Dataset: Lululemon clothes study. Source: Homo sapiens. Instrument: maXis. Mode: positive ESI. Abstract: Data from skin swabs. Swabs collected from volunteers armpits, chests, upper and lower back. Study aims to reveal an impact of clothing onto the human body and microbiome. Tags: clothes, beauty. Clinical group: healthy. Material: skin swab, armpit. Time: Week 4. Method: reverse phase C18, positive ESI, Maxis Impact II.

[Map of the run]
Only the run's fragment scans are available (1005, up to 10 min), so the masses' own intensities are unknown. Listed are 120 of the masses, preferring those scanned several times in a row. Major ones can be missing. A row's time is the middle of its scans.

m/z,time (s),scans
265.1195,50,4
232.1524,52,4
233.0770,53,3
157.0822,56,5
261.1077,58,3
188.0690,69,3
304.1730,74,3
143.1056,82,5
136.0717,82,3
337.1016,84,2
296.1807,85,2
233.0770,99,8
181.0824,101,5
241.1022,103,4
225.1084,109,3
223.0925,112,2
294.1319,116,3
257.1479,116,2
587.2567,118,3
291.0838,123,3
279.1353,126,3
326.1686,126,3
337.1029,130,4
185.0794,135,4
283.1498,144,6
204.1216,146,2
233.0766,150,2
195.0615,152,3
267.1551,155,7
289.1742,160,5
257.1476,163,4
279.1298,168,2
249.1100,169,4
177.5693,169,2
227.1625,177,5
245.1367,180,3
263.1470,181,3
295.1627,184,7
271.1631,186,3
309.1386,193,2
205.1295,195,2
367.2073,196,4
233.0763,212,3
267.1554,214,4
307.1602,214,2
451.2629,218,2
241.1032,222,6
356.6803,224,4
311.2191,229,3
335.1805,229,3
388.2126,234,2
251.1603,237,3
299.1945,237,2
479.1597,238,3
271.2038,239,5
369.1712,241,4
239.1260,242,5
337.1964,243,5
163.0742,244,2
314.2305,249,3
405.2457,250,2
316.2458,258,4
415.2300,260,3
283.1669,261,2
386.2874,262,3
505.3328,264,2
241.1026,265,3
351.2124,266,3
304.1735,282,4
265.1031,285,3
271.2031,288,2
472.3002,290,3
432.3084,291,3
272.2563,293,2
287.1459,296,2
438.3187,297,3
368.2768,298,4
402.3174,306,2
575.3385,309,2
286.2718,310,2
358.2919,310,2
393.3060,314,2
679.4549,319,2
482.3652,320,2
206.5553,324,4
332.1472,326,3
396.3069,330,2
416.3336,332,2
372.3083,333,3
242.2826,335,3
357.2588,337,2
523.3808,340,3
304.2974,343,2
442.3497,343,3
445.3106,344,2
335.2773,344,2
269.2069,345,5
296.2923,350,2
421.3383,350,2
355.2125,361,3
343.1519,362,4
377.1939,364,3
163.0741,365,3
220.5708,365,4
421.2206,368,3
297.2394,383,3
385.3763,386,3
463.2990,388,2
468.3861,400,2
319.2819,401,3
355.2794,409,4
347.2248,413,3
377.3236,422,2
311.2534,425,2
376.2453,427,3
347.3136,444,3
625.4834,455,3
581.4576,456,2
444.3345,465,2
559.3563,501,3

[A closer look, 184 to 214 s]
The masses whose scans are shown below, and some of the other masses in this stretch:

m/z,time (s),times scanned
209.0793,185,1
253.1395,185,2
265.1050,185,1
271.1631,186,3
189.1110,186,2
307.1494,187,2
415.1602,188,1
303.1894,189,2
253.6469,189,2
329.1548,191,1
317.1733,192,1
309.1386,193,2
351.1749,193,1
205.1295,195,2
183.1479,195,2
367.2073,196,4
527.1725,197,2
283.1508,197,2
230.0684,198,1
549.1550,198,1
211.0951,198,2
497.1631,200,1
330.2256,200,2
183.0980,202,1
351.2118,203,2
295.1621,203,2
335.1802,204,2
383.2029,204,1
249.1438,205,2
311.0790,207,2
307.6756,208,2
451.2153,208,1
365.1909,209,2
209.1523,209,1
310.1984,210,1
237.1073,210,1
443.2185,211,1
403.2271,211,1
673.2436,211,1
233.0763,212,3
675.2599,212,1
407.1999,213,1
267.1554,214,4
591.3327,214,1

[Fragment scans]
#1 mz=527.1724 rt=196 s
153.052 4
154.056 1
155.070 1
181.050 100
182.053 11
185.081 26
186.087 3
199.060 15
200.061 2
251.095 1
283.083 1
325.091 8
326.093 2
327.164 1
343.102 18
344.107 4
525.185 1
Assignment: Tentatively COc1cc(C(=O)OCC2OC(Oc3cc(OC)c(OC)c(OC)c3)C(O)C(O)C2O)cc(OC)c1O or a related isomer (C24H30O13, [M+H]+). Estimated probability 0.53. Likely class: Tannins.
Assigned peaks:
181.050 C9H9O4+
185.081 C9H13O4+
199.060 C9H11O5+
325.091 C15H17O8+
343.102 C15H19O9+
Structure candidates for C24H30O13 [M+H]+, most likely first:
COc1cc(C(=O)OCC2OC(Oc3cc(OC)c(OC)c(OC)c3)C(O)C(O)C2O)cc(OC)c1O 0.12
COc1cc(OC)c(OC2OC(COC(=O)c3cc(OC)c(O)c(OC)c3)C(O)C(O)C2O)c(OC)c1 (in silico) 0.04
something else 0.84

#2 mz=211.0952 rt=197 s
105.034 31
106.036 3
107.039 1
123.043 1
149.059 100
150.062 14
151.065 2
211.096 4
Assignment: [M+H]+ of C11H14O4, probably 2-(2-Hydroxyethoxy)ethyl benzoate, O=C(OCCOCCO)c1ccccc1. Estimated probability 0.76.
Assigned peaks:
105.034 C7H5O+ benzoyl
149.059 C9H9O2+ (piece *CCOC(=O)c1ccccc1)
211.096 C11H15O4+ precursor
Structure candidates for C11H14O4 [M+H]+, most likely first:
2-(2-Hydroxyethoxy)ethyl benzoate, O=C(OCCOCCO)c1ccccc1 0.76
something else 0.24

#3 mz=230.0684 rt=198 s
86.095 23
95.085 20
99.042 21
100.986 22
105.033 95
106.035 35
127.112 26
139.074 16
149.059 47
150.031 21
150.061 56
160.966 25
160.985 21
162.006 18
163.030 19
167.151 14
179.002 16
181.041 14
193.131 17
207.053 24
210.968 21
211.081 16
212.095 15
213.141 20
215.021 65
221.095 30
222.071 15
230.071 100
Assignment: Losses from the precursor: C5H8 to 162.006. By mass alone: 86.095 C5H12N+. No formula scored well. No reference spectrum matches.

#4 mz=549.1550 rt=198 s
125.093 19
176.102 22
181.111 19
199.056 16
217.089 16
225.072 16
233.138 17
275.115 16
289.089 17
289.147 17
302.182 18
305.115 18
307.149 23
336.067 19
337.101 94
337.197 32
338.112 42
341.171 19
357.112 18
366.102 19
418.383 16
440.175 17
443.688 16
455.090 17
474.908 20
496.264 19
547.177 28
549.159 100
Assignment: Elutes with scan 1, and together they fit one molecule, C24H30O13, as [M+H]+ there and [M+Na]+ here. That would make the ion C24H30NaO13+.
Assigned peaks:
125.093 C6H14NaO+
233.138 C11H21O5+
275.115 C12H19O7+
289.147 C17H21O4+
305.115 C18H18NaO3+
337.101 C9H21O13+
549.159 C24H30NaO13+ precursor

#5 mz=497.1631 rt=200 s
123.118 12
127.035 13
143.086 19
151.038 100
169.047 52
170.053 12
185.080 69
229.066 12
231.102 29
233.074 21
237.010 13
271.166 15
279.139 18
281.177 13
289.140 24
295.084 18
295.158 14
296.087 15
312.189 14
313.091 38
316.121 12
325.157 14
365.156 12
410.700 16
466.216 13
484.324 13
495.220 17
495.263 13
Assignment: Ion formula probably C23H29O12+. Estimated probability 0.81.
Assigned peaks:
123.118 C9H15+
143.086 C11H11+
151.038 C8H7O3+
185.080 C9H13O4+
229.066 C17H9O+
231.102 C14H15O3+
271.166 C18H23O2+
279.139 C19H19O2+
281.177 C16H25O4+
295.084 C14H15O7+
313.091 C14H17O8+
365.156 C19H25O7+

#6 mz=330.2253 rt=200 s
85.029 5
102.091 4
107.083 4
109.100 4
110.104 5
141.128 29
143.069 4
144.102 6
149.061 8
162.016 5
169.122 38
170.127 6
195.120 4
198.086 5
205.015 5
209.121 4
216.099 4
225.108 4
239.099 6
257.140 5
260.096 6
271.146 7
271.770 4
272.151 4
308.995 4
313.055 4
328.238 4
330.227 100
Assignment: Ion formula probably C17H32NO5+. A better scan would help confirm this. Estimated probability 0.82.
Assigned peaks:
85.029 C4H5O2+
102.091 C5H12NO+
109.100 C8H13+
141.128 C9H17O+
143.069 C7H11O3+
144.102 C7H14NO2+
149.061 C9H9O2+
169.122 C10H17O2+
257.140 C13H21O5+ (loss of C4H11N)
272.151 C13H22NO5+ (loss of C4H10)
330.227 C17H32NO5+ precursor

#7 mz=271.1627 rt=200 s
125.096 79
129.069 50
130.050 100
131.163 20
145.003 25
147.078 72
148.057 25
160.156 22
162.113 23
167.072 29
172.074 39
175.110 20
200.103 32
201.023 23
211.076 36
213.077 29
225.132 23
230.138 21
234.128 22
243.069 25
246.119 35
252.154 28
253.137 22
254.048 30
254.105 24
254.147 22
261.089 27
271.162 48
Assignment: The ion is C13H23N2O4+. A better scan would help confirm this.

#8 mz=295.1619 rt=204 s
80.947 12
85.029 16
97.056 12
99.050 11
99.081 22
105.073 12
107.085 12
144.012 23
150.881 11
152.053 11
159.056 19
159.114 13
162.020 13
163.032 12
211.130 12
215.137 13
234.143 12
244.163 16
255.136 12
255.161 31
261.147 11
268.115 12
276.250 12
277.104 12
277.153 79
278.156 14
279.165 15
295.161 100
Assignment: Ion formula probably C13H24N2NaO4+. This ion alone may not settle the call.

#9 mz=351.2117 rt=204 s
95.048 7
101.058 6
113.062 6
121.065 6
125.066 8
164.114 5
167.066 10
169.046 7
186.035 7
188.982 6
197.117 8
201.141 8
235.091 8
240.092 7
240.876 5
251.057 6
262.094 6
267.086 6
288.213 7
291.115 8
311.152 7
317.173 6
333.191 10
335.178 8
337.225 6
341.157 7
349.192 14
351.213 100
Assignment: Ion formula probably C20H31O5+. A better scan would help confirm this.

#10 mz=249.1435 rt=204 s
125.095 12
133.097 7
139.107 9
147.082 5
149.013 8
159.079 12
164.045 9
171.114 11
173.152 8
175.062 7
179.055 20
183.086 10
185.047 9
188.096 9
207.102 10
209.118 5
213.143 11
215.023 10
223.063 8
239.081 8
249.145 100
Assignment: Ion formula probably C13H22NaO3+. This ion alone may not settle the call.

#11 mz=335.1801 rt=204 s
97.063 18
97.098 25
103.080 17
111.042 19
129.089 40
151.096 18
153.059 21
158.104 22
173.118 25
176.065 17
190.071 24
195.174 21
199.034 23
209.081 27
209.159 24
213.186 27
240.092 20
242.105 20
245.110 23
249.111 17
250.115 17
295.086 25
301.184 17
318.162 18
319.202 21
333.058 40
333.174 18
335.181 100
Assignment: Ion formula probably C17H28NaO5+. This ion alone may not settle the call. Much of the strong signal is not assigned to this ion.

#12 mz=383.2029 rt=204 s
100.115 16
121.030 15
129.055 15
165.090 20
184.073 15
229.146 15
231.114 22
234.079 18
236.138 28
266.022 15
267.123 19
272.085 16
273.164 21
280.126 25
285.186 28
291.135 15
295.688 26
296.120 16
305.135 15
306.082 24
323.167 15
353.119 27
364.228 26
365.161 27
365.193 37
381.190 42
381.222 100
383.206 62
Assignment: Losses from the precursor: H2O to 365.193. No formula scored well. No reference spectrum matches.

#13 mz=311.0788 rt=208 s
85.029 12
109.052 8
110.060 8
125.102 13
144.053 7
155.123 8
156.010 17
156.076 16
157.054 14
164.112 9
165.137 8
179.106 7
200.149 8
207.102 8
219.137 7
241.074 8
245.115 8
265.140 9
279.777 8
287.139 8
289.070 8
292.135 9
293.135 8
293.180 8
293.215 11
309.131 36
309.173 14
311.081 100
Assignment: The ion is C12H15N4O4S+. A better scan would help confirm this.

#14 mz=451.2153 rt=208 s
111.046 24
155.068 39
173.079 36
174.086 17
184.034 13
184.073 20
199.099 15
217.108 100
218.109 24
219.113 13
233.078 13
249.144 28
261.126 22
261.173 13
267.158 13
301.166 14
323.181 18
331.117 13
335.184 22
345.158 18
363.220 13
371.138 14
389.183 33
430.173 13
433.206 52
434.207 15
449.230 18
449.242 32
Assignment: Likely formula C20H34O11 ([M+H]+, ion C20H35O11+). A better scan would help confirm this. Estimated probability 0.86.
Assigned peaks:
111.046 C6H7O2+
173.079 C8H13O4+
217.108 C10H17O5+
233.078 C13H13O4+
267.158 C15H23O4+
301.166 C15H25O6+
335.184 C19H27O5+
345.158 C16H25O8+
371.138 C17H23O9+
389.183 C18H29O9+ (loss of C2H6O2)
433.206 C20H33O10+ (loss of H2O)
Structure candidates for C20H34O11 [M+H]+, most likely first:
O=C(O)CCCCC(=O)OCCOCCOC(=O)CCCCC(=O)OCCOCCO (in silico) 0.06
O=C(CCCCC(=O)OCCOCCOC(=O)CCCCC(=O)OCCO)OCCO (in silico) 0.05
something else 0.89

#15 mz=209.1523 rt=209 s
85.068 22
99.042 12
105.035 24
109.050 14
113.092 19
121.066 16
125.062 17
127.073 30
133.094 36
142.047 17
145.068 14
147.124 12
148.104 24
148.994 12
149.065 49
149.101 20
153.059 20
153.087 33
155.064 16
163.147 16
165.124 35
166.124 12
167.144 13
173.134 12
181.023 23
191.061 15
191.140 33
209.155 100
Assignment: The ion is C13H21O2+. A better scan would help confirm this. Much of the strong signal is not assigned to this ion.

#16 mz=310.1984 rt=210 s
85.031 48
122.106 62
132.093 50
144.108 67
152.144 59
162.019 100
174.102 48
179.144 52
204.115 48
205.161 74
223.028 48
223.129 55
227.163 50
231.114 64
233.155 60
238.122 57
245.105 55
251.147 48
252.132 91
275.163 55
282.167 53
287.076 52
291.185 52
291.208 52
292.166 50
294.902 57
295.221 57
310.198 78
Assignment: Ion formula probably C17H28NO4+. A better scan would help confirm this.

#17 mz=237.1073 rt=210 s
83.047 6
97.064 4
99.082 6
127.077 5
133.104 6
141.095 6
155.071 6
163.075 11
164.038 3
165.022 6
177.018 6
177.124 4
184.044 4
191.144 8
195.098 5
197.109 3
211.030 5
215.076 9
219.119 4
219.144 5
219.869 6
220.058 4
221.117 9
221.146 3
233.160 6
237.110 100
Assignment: Ion formula probably C11H18NaO4+. This ion alone may not settle the call.

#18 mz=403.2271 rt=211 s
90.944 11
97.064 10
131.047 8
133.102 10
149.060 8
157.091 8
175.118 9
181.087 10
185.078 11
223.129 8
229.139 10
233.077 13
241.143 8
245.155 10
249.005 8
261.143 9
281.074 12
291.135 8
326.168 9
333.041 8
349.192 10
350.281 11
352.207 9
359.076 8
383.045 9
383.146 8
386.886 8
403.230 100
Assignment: Ion formula probably C18H36NaO8+. This ion alone may not settle the call.

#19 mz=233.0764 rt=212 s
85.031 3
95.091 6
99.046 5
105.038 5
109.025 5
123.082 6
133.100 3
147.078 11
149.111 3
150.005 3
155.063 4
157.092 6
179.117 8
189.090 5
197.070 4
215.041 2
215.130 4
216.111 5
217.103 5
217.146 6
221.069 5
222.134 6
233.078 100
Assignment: Ion formula probably C11H14NaO4+. This ion alone may not settle the call.

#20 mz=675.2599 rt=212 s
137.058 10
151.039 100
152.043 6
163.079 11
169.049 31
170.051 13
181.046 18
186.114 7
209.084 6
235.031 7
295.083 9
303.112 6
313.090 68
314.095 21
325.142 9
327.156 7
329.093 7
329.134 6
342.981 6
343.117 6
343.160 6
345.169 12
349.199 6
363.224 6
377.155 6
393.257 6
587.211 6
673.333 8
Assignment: Tentatively COc1cc(CC(CO)C(CO)Cc2ccc(OC3OC(COC(=O)c4ccc(O)c(OC)c4)C(O)C(O)C3O)c(OC)c2)ccc1O or a related isomer (C34H42O14, [M+H]+). Estimated probability 0.52.
Assigned peaks:
137.058 C8H9O2+
151.039 C8H7O3+
169.049 C8H9O4+
295.083 C14H15O7+
313.090 C14H17O8+
325.142 C20H21O4+
327.156 C20H23O4+
329.093 C25H13O+
329.134 C26H17+
343.117 C19H19O6+
343.160 C13H27O10+
345.169 C20H25O5+
349.199 C20H29O5+
393.257 C30H33+
587.211 C30H35O12+ (loss of C4H8O2)
Structure candidates for C34H42O14 [M+H]+, most likely first:
COc1cc(CC(CO)C(CO)Cc2ccc(OC3OC(COC(=O)c4ccc(O)c(OC)c4)C(O)C(O)C3O)c(OC)c2)ccc1O 0.44
something else 0.56

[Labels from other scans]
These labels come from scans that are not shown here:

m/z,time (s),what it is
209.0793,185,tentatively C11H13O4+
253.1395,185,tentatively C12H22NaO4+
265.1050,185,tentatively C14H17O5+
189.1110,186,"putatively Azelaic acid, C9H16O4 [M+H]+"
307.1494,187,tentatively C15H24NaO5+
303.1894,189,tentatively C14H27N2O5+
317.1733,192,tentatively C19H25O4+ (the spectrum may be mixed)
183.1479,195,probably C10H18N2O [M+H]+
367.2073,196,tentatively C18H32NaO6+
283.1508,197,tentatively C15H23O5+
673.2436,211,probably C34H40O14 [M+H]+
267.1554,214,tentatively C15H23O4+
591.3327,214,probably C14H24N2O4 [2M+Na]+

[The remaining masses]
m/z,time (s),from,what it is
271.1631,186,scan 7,probably C13H23N2O4+
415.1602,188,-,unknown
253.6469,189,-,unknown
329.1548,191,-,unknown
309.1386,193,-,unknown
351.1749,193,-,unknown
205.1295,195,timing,probably [M+Na]+ of the molecule that gives 183.1479 (C10H18N2O)
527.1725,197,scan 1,"tentatively COc1cc(C(=O)OCC2OC(Oc3cc(OC)c(OC)c(OC)c3)C(O)C(O)C2O)cc(OC)c1O or an isomer, C24H30O13 [M+H]+"
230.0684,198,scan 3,unknown
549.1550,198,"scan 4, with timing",probably [M+Na]+ of the molecule that gives 527.1725 (C24H30O13)
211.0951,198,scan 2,"likely 2-(2-Hydroxyethoxy)ethyl benzoate, C11H14O4 [M+H]+, usually a lab contaminant"
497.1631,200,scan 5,tentatively C23H29O12+
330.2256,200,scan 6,tentatively C17H32NO5+
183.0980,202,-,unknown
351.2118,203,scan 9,tentatively C20H31O5+
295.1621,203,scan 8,tentatively C13H24N2NaO4+
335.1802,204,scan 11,tentatively C17H28NaO5+ (the spectrum may be mixed)
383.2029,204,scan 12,unknown
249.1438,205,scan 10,tentatively C13H22NaO3+
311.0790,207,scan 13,probably C12H15N4O4S+
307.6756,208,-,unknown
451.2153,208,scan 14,probably C20H34O11 [M+H]+
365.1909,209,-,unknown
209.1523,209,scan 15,probably C13H21O2+ (the spectrum may be mixed)
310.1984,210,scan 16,tentatively C17H28NO4+
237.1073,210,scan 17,tentatively C11H18NaO4+
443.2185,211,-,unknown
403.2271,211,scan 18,tentatively C18H36NaO8+
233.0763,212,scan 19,tentatively C11H14NaO4+
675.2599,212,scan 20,"tentatively COc1cc(CC(CO)C(CO)Cc2ccc(OC3OC(COC(=O)c4ccc(O)c(OC)c4)C(O)C(O)C3O)c(OC)c2)ccc1O or an isomer, C34H42O14 [M+H]+"
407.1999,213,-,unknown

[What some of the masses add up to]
- At 195 s, 2 masses probably come from one molecule, C10H18N2O: 183.1479 [M+H]+ and 205.1295 [M+Na]+.
- At 197 s, 2 masses probably come from one molecule, tentatively COc1cc(C(=O)OCC2OC(Oc3cc(OC)c(OC)c(OC)c3)C(O)C(O)C2O)cc(OC)c1O or an isomer (C24H30O13): 527.1725 [M+H]+ and 549.1550 [M+Na]+.